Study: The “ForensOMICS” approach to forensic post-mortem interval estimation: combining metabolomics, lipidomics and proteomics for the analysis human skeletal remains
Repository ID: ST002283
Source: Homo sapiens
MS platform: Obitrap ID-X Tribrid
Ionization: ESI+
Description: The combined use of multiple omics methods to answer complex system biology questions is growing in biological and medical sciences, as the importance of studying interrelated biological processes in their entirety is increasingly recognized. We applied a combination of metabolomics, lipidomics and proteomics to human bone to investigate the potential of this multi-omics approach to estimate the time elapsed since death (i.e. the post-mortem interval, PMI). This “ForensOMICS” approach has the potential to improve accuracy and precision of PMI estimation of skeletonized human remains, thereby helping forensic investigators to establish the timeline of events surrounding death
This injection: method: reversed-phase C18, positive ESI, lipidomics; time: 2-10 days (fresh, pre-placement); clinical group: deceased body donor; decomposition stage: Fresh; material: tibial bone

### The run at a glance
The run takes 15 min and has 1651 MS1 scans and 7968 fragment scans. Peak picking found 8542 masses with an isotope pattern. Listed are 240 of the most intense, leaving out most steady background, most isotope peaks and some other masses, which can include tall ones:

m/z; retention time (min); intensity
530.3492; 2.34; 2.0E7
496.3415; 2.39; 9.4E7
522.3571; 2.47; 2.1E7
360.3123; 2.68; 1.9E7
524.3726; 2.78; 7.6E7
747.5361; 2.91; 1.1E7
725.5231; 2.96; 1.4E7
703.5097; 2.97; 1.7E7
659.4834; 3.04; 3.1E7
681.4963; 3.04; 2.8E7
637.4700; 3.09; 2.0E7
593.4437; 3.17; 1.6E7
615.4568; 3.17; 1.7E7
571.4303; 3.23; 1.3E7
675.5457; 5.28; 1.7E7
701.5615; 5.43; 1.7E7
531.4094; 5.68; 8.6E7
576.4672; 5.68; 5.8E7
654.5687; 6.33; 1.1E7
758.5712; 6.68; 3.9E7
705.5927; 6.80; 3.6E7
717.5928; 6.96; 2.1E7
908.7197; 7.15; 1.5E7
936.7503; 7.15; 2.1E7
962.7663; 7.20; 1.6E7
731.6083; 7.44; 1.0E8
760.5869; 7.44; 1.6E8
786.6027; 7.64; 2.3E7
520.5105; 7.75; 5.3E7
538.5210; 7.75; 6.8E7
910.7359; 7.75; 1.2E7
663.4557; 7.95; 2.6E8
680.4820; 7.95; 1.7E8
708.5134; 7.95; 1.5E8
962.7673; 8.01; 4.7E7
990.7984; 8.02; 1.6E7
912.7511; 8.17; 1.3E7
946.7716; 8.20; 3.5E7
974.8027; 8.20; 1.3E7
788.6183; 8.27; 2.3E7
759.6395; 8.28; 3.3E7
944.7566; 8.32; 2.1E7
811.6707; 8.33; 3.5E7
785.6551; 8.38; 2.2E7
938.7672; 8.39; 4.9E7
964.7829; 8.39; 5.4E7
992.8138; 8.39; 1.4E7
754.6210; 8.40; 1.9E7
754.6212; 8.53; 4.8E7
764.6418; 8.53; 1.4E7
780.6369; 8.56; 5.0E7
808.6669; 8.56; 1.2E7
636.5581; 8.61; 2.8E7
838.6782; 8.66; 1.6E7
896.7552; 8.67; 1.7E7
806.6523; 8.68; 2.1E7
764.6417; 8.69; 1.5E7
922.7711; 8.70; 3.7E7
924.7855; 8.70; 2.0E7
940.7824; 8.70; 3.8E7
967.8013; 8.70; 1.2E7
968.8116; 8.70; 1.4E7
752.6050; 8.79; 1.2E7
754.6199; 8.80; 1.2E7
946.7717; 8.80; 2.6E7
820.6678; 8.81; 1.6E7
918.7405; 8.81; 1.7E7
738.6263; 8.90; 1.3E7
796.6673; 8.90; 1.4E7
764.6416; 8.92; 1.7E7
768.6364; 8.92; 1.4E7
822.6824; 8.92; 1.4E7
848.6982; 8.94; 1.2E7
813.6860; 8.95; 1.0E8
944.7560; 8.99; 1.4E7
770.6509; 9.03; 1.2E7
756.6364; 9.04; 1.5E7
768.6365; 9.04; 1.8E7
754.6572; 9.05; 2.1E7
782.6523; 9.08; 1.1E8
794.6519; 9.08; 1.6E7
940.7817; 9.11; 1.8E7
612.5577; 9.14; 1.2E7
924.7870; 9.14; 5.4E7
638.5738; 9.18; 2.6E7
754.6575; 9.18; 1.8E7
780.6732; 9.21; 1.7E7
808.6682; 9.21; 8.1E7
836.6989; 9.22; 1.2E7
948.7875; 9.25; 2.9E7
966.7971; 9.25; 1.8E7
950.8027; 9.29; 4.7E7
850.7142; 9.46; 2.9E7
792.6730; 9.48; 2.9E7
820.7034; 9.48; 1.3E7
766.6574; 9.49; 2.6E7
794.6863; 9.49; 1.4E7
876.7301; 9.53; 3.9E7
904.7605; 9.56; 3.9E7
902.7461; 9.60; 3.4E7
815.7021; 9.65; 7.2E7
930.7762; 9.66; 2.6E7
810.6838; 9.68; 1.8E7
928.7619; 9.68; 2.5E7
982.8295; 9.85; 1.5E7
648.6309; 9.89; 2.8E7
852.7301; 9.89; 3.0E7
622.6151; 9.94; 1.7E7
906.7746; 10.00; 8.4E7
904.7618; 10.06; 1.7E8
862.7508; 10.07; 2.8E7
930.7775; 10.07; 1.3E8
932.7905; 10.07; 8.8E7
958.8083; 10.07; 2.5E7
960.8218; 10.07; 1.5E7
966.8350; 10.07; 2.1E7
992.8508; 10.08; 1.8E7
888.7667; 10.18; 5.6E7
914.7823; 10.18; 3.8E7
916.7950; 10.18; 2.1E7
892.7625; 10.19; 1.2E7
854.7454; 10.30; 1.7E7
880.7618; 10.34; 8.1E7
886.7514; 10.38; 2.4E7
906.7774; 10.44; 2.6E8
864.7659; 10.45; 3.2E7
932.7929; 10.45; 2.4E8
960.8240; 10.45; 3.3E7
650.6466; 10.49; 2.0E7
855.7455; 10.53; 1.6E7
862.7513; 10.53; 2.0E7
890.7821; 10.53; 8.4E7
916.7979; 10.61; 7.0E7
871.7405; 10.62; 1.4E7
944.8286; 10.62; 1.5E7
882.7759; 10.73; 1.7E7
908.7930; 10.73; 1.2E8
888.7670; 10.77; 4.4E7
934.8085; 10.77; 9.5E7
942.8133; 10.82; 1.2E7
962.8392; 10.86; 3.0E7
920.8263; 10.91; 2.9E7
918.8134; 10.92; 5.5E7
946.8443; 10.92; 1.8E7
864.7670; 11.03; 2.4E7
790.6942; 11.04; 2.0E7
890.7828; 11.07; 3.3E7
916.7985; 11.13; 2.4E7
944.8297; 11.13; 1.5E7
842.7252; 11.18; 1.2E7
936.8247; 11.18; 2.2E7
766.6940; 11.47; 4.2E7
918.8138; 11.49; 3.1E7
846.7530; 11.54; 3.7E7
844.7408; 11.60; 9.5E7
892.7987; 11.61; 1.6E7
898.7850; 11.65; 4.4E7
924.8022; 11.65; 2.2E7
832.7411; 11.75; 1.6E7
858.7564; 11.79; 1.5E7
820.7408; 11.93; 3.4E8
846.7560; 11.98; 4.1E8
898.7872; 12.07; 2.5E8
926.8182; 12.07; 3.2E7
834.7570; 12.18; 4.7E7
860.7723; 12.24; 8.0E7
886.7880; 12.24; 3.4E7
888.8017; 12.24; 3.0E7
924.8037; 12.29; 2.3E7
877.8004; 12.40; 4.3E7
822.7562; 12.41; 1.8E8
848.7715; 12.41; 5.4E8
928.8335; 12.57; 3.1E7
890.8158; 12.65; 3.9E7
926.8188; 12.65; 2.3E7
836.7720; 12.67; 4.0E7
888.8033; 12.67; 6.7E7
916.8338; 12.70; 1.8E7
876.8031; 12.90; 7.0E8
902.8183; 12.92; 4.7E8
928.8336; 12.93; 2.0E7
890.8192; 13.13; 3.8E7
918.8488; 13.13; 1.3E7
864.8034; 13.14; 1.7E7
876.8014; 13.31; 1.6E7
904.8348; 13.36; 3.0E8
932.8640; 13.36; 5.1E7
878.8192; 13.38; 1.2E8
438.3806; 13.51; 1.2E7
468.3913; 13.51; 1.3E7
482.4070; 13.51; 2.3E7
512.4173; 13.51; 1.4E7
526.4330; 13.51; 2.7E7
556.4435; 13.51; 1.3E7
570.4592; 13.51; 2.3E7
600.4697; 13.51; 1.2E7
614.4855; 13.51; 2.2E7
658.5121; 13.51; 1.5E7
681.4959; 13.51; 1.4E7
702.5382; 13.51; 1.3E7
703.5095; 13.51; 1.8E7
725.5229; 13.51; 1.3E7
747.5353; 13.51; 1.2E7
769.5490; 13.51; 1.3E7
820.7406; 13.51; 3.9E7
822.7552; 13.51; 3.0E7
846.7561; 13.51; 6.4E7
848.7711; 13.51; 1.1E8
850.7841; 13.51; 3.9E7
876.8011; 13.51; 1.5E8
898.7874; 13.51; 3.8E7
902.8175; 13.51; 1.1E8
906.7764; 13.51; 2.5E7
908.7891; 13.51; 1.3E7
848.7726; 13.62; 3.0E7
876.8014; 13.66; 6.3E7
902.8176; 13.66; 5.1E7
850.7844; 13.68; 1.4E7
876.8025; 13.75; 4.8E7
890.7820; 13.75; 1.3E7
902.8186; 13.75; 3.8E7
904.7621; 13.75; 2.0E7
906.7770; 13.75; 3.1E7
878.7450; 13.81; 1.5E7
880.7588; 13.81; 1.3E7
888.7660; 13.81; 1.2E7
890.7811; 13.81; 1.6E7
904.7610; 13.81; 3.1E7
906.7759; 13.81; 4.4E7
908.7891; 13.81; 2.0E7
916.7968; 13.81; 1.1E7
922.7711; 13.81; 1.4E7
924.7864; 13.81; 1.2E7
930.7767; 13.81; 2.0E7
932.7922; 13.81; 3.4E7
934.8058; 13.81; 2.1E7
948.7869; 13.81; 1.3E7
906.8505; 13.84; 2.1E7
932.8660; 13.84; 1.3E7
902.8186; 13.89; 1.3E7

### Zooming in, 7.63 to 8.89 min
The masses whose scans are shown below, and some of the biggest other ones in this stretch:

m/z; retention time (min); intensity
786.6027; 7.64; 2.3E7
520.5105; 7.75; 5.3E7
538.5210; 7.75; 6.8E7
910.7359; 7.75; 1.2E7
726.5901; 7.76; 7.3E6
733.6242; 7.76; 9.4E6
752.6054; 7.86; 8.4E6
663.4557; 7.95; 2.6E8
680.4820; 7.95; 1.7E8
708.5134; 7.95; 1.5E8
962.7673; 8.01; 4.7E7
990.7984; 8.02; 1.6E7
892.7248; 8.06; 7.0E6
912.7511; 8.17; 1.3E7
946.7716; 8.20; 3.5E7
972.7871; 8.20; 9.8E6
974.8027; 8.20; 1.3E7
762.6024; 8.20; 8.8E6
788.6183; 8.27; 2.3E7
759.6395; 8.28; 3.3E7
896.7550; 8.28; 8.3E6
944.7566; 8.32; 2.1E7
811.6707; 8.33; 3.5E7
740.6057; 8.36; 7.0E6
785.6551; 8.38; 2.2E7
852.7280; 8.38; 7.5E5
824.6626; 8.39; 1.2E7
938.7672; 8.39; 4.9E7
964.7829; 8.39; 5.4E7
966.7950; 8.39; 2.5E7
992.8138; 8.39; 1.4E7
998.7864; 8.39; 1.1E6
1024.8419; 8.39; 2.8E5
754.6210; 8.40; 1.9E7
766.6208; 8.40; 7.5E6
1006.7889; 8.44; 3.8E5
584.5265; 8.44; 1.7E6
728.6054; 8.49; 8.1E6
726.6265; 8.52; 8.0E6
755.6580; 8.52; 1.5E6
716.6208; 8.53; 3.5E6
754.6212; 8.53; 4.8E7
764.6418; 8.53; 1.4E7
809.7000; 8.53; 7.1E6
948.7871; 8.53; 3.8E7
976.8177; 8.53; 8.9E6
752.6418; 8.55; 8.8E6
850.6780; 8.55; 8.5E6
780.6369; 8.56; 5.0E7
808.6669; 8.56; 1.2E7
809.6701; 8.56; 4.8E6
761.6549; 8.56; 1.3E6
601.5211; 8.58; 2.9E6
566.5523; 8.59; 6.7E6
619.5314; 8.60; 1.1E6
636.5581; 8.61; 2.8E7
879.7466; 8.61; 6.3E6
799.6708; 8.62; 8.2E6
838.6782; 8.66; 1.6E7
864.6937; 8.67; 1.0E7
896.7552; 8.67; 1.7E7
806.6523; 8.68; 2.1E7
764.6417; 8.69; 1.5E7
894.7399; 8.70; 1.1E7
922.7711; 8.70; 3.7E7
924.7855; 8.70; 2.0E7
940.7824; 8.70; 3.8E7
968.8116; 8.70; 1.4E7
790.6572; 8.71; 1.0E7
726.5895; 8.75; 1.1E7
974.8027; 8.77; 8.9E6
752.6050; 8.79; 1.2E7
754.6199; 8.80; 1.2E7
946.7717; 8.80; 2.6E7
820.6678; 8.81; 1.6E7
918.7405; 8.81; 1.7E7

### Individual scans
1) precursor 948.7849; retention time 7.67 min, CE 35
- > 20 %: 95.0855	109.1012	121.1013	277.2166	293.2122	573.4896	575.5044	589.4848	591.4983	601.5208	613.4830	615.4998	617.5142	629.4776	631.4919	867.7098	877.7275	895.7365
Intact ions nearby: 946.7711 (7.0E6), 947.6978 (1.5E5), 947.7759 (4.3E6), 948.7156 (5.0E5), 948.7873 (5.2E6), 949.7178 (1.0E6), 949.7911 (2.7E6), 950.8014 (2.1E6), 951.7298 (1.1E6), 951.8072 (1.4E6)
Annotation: Tentative composition C57H106NO9+.
Peak assignments:
95.0855 C7H11+
109.1012 C8H13+
277.2166 C18H29O2+
293.2122 C18H29O3+
573.4896 C37H65O4+
575.5044 C37H67O4+
589.4848 C37H65O5+
591.4983 C37H67O5+
601.5208 C39H69O4+
615.4998 C39H67O5+
617.5142 C39H69O5+
631.4919 C39H67O6+
867.7098 C55H95O7+
877.7275 C57H97O6+
895.7365 C57H99O7+

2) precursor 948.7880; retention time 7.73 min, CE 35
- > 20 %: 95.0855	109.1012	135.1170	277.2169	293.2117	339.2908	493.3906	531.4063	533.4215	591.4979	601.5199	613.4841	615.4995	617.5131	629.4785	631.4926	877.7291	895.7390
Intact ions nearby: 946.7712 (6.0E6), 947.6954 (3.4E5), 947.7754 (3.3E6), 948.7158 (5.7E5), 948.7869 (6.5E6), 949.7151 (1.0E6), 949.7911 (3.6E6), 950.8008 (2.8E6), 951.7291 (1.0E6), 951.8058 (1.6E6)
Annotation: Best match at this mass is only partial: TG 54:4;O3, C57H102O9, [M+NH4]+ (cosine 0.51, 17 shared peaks). By mass alone: 109.1012 C8H13+, 95.0855 C7H11+.

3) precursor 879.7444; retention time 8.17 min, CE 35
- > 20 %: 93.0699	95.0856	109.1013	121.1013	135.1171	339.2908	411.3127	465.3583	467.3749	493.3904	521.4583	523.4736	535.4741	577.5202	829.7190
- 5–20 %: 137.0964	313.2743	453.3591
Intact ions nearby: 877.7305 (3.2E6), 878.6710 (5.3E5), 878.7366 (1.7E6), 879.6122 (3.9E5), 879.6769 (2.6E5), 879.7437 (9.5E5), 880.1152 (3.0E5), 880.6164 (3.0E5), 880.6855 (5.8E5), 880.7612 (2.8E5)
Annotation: Tentative composition C57H99O6+. The spectrum may be mixed.
Peak assignments:
93.0699 C7H9+
95.0856 C7H11+
109.1013 C8H13+
137.0964 C9H13O+
313.2743 C19H37O3+
339.2908 C21H39O3+
453.3591 C27H49O5+
465.3583 C28H49O5+
467.3749 C28H51O5+
493.3904 C30H53O5+
521.4583 C33H61O4+
523.4736 C33H63O4+
535.4741 C34H63O4+
577.5202 C37H69O4+

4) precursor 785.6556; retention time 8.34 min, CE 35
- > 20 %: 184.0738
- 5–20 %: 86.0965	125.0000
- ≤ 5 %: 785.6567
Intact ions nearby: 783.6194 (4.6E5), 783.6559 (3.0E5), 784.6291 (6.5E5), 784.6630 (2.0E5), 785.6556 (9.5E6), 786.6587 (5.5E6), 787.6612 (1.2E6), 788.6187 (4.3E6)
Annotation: [M+H]+ of SM 40:2;O2, C45H89N2O6P.
Peak assignments:
86.0965 C5H12N+
125.0000 C2H6O4P+
184.0738 C5H15NO4P+
785.6567 C45H90N2O6P+ precursor

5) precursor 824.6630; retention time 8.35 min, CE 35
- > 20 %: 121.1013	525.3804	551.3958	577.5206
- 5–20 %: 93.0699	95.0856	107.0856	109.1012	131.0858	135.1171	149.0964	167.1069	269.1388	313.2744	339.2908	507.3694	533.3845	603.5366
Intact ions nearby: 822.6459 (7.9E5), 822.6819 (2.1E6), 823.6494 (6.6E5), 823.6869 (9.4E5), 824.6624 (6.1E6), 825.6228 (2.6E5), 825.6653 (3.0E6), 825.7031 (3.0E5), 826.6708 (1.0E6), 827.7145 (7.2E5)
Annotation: Tentative composition C48H90NO9+.
Peak assignments:
93.0699 C7H9+
95.0856 C7H11+
107.0856 C8H11+
109.1012 C8H13+
131.0858 C10H11+
149.0964 C10H13O+
167.1069 C10H15O2+
269.1388 C14H21O5+
313.2744 C19H37O3+
339.2908 C21H39O3+
507.3694 C30H51O6+
525.3804 C30H53O7+
551.3958 C32H55O7+
577.5206 C37H69O4+
603.5366 C39H71O4+

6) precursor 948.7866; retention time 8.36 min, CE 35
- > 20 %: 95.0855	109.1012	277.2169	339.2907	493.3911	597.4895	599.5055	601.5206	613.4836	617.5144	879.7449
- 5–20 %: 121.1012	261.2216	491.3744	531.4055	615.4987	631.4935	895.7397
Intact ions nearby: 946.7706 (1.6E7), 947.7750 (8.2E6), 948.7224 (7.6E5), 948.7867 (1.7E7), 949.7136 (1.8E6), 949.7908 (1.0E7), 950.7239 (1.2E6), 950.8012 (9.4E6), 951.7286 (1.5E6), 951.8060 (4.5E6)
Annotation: Tentative composition C57H106NO9+.
Peak assignments:
95.0855 C7H11+
109.1012 C8H13+
261.2216 C18H29O+
277.2169 C18H29O2+
339.2907 C21H39O3+
491.3744 C30H51O5+
531.4055 C33H55O5+
599.5055 C39H67O4+
601.5206 C39H69O4+
615.4987 C39H67O5+
617.5144 C39H69O5+
631.4935 C39H67O6+
895.7397 C57H99O7+

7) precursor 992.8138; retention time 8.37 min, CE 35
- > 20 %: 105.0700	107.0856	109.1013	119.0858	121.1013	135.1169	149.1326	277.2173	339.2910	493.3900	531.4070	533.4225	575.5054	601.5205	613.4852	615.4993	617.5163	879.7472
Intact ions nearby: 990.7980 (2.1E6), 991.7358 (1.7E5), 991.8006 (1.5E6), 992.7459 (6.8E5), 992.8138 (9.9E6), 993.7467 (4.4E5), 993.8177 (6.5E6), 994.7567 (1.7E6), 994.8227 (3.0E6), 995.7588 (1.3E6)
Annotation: By mass alone: 149.1326 C11H17+, 119.0858 C9H11+, 109.1013 C8H13+, 107.0856 C8H11+, 105.0700 C8H9+.

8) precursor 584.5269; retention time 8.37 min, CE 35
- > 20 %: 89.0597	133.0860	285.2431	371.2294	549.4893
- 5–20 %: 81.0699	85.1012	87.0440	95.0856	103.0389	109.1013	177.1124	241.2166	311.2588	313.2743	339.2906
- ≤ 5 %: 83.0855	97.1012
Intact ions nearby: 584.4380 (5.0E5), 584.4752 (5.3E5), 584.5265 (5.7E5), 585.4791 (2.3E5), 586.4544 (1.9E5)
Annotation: Ion C35H70NO5+, likely [M+NH4]+ of C35H66O5; structure open.
Peak assignments:
81.0699 C6H9+
83.0855 C6H11+
85.1012 C6H13+
87.0440 C4H7O2+
95.0856 C7H11+
97.1012 C7H13+
103.0389 C4H7O3+
109.1013 C8H13+
241.2166 C15H29O2+
285.2431 C17H33O3+
311.2588 C19H35O3+
313.2743 C19H37O3+
339.2906 C21H39O3+
549.4893 C35H65O4+

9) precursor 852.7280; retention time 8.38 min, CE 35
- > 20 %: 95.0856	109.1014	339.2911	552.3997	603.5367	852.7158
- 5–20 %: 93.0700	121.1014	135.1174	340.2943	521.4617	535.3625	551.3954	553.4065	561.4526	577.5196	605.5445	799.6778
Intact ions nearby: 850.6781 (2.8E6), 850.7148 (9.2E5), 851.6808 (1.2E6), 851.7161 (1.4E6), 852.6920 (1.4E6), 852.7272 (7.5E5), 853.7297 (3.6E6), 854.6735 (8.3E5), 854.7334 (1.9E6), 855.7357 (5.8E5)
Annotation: By mass alone: 109.1014 C8H13+, 95.0856 C7H11+, 93.0700 C7H9+. The spectrum may be mixed.

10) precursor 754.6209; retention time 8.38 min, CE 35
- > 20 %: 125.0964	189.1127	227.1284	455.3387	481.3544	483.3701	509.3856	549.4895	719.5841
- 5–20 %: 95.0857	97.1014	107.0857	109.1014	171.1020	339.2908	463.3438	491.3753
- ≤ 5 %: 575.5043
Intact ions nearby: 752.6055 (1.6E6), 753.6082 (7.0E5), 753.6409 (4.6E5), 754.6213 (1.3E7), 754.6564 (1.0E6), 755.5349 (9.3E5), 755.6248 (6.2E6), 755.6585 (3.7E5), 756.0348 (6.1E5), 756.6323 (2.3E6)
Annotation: Tentative composition C44H84NO8+.
Peak assignments:
95.0857 C7H11+
97.1014 C7H13+
107.0857 C8H11+
109.1014 C8H13+
125.0964 C8H13O+
171.1020 C9H15O3+
189.1127 C9H17O4+
227.1284 C12H19O4+
339.2908 C21H39O3+
455.3387 C26H47O6+
481.3544 C28H49O6+
483.3701 C28H51O6+
509.3856 C30H53O6+
549.4895 C35H65O4+
575.5043 C37H67O4+
719.5841 C44H79O7+

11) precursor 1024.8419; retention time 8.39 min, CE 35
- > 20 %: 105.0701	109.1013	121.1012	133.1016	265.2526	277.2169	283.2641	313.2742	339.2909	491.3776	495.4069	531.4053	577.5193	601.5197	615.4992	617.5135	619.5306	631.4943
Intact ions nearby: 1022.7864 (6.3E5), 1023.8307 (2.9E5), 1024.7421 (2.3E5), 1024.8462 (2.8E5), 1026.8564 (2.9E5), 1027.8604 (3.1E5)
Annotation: By mass alone: 133.1016 C10H13+, 109.1013 C8H13+, 105.0701 C8H9+.

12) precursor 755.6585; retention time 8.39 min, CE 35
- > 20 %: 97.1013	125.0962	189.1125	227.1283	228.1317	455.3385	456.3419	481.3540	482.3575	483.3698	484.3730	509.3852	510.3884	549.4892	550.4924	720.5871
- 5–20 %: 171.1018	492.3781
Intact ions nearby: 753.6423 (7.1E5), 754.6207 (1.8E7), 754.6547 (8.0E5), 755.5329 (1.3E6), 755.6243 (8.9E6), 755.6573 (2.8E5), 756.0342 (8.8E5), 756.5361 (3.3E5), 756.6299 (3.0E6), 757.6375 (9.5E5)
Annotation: By mass alone: 171.1018 C9H15O3+, 125.0962 C8H13O+, 97.1013 C7H13+. The spectrum may be mixed.

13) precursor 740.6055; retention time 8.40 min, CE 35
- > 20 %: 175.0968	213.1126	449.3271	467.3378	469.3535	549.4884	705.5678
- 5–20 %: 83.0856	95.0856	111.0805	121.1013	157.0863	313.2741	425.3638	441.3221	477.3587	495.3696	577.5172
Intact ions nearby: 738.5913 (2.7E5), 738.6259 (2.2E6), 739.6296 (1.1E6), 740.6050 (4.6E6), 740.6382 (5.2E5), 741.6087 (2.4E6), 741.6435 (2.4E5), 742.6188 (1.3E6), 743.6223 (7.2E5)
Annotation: Tentative composition C43H82NO8+.
Peak assignments:
83.0856 C6H11+
95.0856 C7H11+
111.0805 C7H11O+
157.0863 C8H13O3+
175.0968 C8H15O4+
213.1126 C11H17O4+
313.2741 C19H37O3+
425.3638 C26H49O4+
441.3221 C25H45O6+
467.3378 C27H47O6+
469.3535 C27H49O6+
495.3696 C29H51O6+
549.4884 C35H65O4+
577.5172 C37H69O4+
705.5678 C43H77O7+

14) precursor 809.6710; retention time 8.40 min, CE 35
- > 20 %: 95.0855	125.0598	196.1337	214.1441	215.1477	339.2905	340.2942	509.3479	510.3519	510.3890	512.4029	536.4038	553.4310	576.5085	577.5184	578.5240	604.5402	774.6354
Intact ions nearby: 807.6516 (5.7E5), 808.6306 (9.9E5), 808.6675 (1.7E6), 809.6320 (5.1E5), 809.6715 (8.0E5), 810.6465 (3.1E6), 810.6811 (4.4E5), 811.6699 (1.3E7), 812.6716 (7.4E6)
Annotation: Tentative composition C48H90NO8+. The selected precursor is its M+1 isotope peak.

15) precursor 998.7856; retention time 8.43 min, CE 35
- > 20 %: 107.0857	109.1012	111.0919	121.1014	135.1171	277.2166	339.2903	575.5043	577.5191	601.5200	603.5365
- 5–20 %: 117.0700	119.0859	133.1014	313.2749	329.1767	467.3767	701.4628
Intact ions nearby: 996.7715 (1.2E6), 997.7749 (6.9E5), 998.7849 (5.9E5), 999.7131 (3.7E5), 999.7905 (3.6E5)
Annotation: By mass alone: 133.1014 C10H13+, 119.0859 C9H11+, 117.0700 C9H9+, 111.0919 C6H11N2+, 109.1012 C8H13+, 107.0857 C8H11+.

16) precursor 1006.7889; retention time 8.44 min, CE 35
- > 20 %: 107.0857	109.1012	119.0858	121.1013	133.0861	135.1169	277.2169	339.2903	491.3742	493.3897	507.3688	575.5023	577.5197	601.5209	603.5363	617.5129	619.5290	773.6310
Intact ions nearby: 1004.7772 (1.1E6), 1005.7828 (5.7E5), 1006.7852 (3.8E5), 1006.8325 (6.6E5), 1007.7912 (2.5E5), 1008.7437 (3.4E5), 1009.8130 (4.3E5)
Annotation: By mass alone: 133.0861 C6H13O3+, 119.0858 C9H11+, 109.1012 C8H13+, 107.0857 C8H11+. Commonly read as 133.0861 (polyethylene glycol unit), though other structures fit. The spectrum may be mixed.

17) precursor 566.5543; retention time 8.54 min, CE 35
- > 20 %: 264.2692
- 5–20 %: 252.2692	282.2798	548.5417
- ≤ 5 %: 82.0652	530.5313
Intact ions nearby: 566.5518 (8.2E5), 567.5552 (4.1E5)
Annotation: Fragments are those of a ceramide. Mass fits Cer 18:1;O2/18:0, C36H71NO3, as [M+H]+.
Peak assignments:
252.2692 C17H34N+
264.2692 C18H34N+
282.2798 C18H36NO+
530.5313 C36H68NO+
548.5417 C36H70NO2+

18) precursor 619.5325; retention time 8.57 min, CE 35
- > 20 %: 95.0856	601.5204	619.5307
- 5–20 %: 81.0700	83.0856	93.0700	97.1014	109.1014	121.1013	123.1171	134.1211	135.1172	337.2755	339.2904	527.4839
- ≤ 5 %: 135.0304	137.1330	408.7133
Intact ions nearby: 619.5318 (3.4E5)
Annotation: The ion is C39H71O5+.
Peak assignments:
81.0700 C6H9+
83.0856 C6H11+
93.0700 C7H9+
95.0856 C7H11+
97.1014 C7H13+
109.1014 C8H13+
123.1171 C9H15+
137.1330 C10H17+
339.2904 C21H39O3+
527.4839 C36H63O2+
601.5204 C39H69O4+
619.5307 C39H71O5+ precursor

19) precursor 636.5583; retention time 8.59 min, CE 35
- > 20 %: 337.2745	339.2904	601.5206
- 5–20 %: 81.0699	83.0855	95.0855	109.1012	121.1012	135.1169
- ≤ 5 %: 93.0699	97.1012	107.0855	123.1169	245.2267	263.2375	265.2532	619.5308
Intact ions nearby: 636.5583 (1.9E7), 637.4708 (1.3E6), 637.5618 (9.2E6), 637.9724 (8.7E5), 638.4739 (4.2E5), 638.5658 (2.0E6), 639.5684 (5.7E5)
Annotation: Level 3: DG 18:1_18:2 | C39H70O5 | [M+NH4]+.
Peak assignments:
81.0699 C6H9+
83.0855 C6H11+
95.0855 C7H11+
97.1012 C7H13+
109.1012 C8H13+
123.1169 C9H15+
263.2375 C18H31O+
337.2745 C21H37O3+
339.2904 C21H39O3+
601.5206 C39H69O4+
619.5308 C39H71O5+

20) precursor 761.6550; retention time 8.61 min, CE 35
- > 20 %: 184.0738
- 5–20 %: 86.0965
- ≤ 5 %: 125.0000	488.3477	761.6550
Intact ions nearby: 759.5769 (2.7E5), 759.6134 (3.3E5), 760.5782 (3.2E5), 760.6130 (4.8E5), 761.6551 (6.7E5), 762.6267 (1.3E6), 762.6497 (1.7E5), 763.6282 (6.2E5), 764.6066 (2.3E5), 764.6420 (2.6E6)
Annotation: [M+H]+ of SM 38:0;O2, C43H89N2O6P (rule-based lipid annotation). Sum composition; the individual chains are not resolved.
Peak assignments:
86.0965 C5H12N+
125.0000 C2H6O4P+
184.0738 C5H15NO4P+
761.6550 C43H90N2O6P+ precursor

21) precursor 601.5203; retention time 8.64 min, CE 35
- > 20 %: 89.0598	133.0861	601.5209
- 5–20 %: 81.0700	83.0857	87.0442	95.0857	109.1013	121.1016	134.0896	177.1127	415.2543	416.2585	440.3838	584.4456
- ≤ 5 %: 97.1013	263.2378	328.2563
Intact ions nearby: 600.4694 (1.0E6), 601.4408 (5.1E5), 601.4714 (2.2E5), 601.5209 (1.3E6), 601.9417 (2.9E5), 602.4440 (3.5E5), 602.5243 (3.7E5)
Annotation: The ion is C39H69O4+. Another ion of the same compound would help confirm this.
Peak assignments:
81.0700 C6H9+
83.0857 C6H11+
87.0442 C4H7O2+
95.0857 C7H11+
97.1013 C7H13+
109.1013 C8H13+
263.2378 C18H31O+
601.5209 C39H69O4+ precursor

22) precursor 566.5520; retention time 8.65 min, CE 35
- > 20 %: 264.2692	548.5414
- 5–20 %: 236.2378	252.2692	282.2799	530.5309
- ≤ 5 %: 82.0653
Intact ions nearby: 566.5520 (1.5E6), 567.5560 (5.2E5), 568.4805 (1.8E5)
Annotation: The fragments point to ceramide: Cer 18:1;O2/18:0, C36H71NO3, [M+H]+.
Peak assignments:
82.0653 C5H8N+
236.2378 C16H30N+
252.2692 C17H34N+
264.2692 C18H34N+
282.2799 C18H36NO+
530.5309 C36H68NO+
548.5414 C36H70NO2+

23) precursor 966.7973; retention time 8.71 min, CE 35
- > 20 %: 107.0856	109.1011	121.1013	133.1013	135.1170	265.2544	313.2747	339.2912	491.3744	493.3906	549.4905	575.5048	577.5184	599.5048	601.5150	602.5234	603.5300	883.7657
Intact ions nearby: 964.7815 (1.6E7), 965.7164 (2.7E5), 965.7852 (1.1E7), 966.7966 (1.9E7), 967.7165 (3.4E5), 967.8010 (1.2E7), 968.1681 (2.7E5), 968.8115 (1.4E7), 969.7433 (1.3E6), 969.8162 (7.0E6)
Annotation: By mass alone: 133.1013 C10H13+, 109.1011 C8H13+, 107.0856 C8H11+.

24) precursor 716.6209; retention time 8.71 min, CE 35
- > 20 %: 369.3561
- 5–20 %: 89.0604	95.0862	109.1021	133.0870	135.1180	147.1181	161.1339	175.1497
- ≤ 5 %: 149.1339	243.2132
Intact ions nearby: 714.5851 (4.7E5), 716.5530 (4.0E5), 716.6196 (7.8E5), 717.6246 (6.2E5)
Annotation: By mass alone: 95.0862 C7H11+, 89.0604 C4H9O2+.

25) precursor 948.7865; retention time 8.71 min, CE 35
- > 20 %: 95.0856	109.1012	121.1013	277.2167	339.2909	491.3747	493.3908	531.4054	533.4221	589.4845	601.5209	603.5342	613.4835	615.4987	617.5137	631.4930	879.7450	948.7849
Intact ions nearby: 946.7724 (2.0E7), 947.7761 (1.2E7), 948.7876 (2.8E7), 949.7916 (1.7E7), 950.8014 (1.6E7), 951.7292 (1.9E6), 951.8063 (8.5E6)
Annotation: Tentative composition C57H106NO9+.
Peak assignments:
95.0856 C7H11+
109.1012 C8H13+
277.2167 C18H29O2+
339.2909 C21H39O3+
491.3747 C30H51O5+
493.3908 C30H53O5+
531.4054 C33H55O5+
533.4221 C33H57O5+
589.4845 C37H65O5+
601.5209 C39H69O4+
603.5342 C39H71O4+
615.4987 C39H67O5+
617.5137 C39H69O5+
631.4930 C39H67O6+
948.7849 C57H106NO9+ precursor

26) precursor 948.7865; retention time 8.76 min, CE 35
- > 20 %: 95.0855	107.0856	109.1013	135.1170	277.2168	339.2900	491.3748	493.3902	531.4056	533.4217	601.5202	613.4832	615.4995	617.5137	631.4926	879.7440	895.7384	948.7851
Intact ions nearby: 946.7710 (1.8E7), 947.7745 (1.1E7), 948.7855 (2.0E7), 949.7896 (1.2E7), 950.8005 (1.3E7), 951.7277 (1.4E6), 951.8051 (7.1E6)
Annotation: Tentative composition C57H106NO9+.
Peak assignments:
95.0855 C7H11+
107.0856 C8H11+
109.1013 C8H13+
277.2168 C18H29O2+
339.2900 C21H39O3+
491.3748 C30H51O5+
493.3902 C30H53O5+
531.4056 C33H55O5+
533.4217 C33H57O5+
601.5202 C39H69O4+
615.4995 C39H67O5+
617.5137 C39H69O5+
631.4926 C39H67O6+
895.7384 C57H99O7+
948.7851 C57H106NO9+ precursor

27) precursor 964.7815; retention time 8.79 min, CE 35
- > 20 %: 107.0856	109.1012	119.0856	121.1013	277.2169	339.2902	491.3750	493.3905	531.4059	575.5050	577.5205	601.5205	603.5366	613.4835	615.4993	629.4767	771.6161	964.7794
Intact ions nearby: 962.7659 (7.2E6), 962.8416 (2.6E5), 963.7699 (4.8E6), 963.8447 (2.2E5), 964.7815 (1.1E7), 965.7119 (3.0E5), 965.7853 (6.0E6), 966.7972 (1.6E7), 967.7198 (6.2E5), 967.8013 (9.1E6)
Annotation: By mass alone: 119.0856 C9H11+, 109.1012 C8H13+, 107.0856 C8H11+.

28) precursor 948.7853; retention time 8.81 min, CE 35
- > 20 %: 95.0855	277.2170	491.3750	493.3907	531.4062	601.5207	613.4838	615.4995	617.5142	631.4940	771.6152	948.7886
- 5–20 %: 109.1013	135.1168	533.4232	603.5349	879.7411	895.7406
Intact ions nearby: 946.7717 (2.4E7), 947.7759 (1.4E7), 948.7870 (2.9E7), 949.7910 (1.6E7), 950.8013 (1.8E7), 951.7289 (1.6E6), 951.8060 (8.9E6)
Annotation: Tentative composition C57H106NO9+.
Peak assignments:
95.0855 C7H11+
109.1013 C8H13+
277.2170 C18H29O2+
491.3750 C30H51O5+
493.3907 C30H53O5+
531.4062 C33H55O5+
601.5207 C39H69O4+
603.5349 C39H71O4+
615.4995 C39H67O5+
617.5142 C39H69O5+
631.4940 C39H67O6+
895.7406 C57H99O7+
948.7886 C57H106NO9+ precursor

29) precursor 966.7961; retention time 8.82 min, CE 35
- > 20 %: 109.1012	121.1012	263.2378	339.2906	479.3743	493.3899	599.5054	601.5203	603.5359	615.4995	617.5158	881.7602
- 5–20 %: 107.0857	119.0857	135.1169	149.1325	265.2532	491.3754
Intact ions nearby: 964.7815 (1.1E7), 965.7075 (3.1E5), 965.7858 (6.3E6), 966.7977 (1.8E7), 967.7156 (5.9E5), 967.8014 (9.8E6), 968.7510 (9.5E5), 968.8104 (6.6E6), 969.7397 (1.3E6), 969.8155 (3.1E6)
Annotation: By mass alone: 149.1325 C11H17+, 119.0857 C9H11+, 109.1012 C8H13+, 107.0857 C8H11+.

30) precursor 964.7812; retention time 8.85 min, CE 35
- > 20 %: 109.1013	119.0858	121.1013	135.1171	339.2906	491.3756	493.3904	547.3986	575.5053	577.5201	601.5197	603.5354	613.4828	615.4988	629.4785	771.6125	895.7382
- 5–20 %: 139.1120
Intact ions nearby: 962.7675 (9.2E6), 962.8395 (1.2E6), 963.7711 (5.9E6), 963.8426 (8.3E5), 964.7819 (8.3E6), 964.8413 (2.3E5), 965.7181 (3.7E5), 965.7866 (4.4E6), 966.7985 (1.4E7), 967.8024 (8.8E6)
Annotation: By mass alone: 139.1120 C9H15O+, 119.0858 C9H11+, 109.1013 C8H13+.

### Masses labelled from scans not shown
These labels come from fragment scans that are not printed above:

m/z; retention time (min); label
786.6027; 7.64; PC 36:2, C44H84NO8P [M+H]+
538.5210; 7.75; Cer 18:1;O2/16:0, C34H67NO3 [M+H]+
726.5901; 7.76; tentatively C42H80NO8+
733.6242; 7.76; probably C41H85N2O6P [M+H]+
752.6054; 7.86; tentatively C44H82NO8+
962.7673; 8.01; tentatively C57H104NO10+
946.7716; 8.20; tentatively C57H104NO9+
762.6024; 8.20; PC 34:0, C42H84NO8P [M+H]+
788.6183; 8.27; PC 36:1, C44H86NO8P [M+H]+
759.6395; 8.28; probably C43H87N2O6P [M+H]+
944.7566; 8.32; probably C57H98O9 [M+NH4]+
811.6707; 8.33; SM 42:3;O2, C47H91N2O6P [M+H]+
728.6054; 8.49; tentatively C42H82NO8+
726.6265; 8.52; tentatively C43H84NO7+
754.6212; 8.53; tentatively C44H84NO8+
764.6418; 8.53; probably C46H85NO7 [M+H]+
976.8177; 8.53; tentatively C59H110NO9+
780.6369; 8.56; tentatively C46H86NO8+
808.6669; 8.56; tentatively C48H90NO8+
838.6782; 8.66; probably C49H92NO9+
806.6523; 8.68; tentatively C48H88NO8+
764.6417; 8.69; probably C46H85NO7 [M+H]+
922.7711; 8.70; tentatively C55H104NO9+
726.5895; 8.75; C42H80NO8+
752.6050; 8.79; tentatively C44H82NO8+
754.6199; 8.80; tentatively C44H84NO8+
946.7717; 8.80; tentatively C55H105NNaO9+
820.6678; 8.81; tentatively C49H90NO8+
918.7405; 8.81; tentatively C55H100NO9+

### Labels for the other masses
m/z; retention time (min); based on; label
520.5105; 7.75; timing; probably [M+H-H2O]+ of the molecule that gives 538.5210 (Cer 18:1;O2/16:0)
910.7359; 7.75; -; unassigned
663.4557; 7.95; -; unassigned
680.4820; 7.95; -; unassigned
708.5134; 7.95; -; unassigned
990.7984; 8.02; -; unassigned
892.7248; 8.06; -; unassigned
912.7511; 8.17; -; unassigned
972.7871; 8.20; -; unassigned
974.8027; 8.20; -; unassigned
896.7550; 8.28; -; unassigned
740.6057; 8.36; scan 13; tentatively C43H82NO8+
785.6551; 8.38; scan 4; SM 40:2;O2, C45H89N2O6P [M+H]+
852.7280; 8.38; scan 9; unassigned
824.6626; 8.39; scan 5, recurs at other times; tentatively C48H90NO9+ (perhaps background, or a peak's tail)
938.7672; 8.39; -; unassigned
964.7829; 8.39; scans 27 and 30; unassigned
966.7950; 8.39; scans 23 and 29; unassigned
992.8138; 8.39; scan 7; unassigned
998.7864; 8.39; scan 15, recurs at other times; unassigned (perhaps background, or a peak's tail)
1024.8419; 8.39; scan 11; unassigned
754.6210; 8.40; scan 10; tentatively C44H84NO8+
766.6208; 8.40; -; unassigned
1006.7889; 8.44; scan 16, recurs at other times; unassigned (perhaps background, or a peak's tail)
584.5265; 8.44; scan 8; probably C35H66O5 [M+NH4]+
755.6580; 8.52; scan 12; unassigned
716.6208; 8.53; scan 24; unassigned
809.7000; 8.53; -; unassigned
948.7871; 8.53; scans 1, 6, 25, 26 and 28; tentatively C57H106NO9+
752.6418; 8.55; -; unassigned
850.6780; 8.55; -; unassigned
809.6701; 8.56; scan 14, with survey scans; probably an isotope peak of 808.6669
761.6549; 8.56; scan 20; SM 38:0;O2, C43H89N2O6P [M+H]+
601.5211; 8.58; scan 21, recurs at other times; probably C39H69O4+ (perhaps background, or a peak's tail)
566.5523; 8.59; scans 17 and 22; Cer 18:1;O2/18:0, C36H71NO3 [M+H]+
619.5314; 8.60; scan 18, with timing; probably [M+H]+ of the molecule that gives 636.5581 (DG 18:1_18:2)
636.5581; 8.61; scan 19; DG 18:1_18:2, C39H70O5 [M+NH4]+
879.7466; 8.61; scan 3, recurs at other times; tentatively C57H99O6+ (the spectrum may be mixed) (perhaps background, or a peak's tail)
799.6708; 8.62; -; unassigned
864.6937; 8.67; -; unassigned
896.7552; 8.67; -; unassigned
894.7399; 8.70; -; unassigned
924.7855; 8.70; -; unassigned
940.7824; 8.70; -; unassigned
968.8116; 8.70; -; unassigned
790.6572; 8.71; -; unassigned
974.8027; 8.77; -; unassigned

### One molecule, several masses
- At 7.75 min, 2 masses probably come from one molecule, Cer 18:1;O2/16:0 (C34H67NO3): 538.5210 [M+H]+ and 520.5105 [M+H-H2O]+.
- At 8.61 min, 2 masses probably come from one molecule, DG 18:1_18:2 (C39H70O5): 636.5581 [M+NH4]+ and 619.5314 [M+H]+.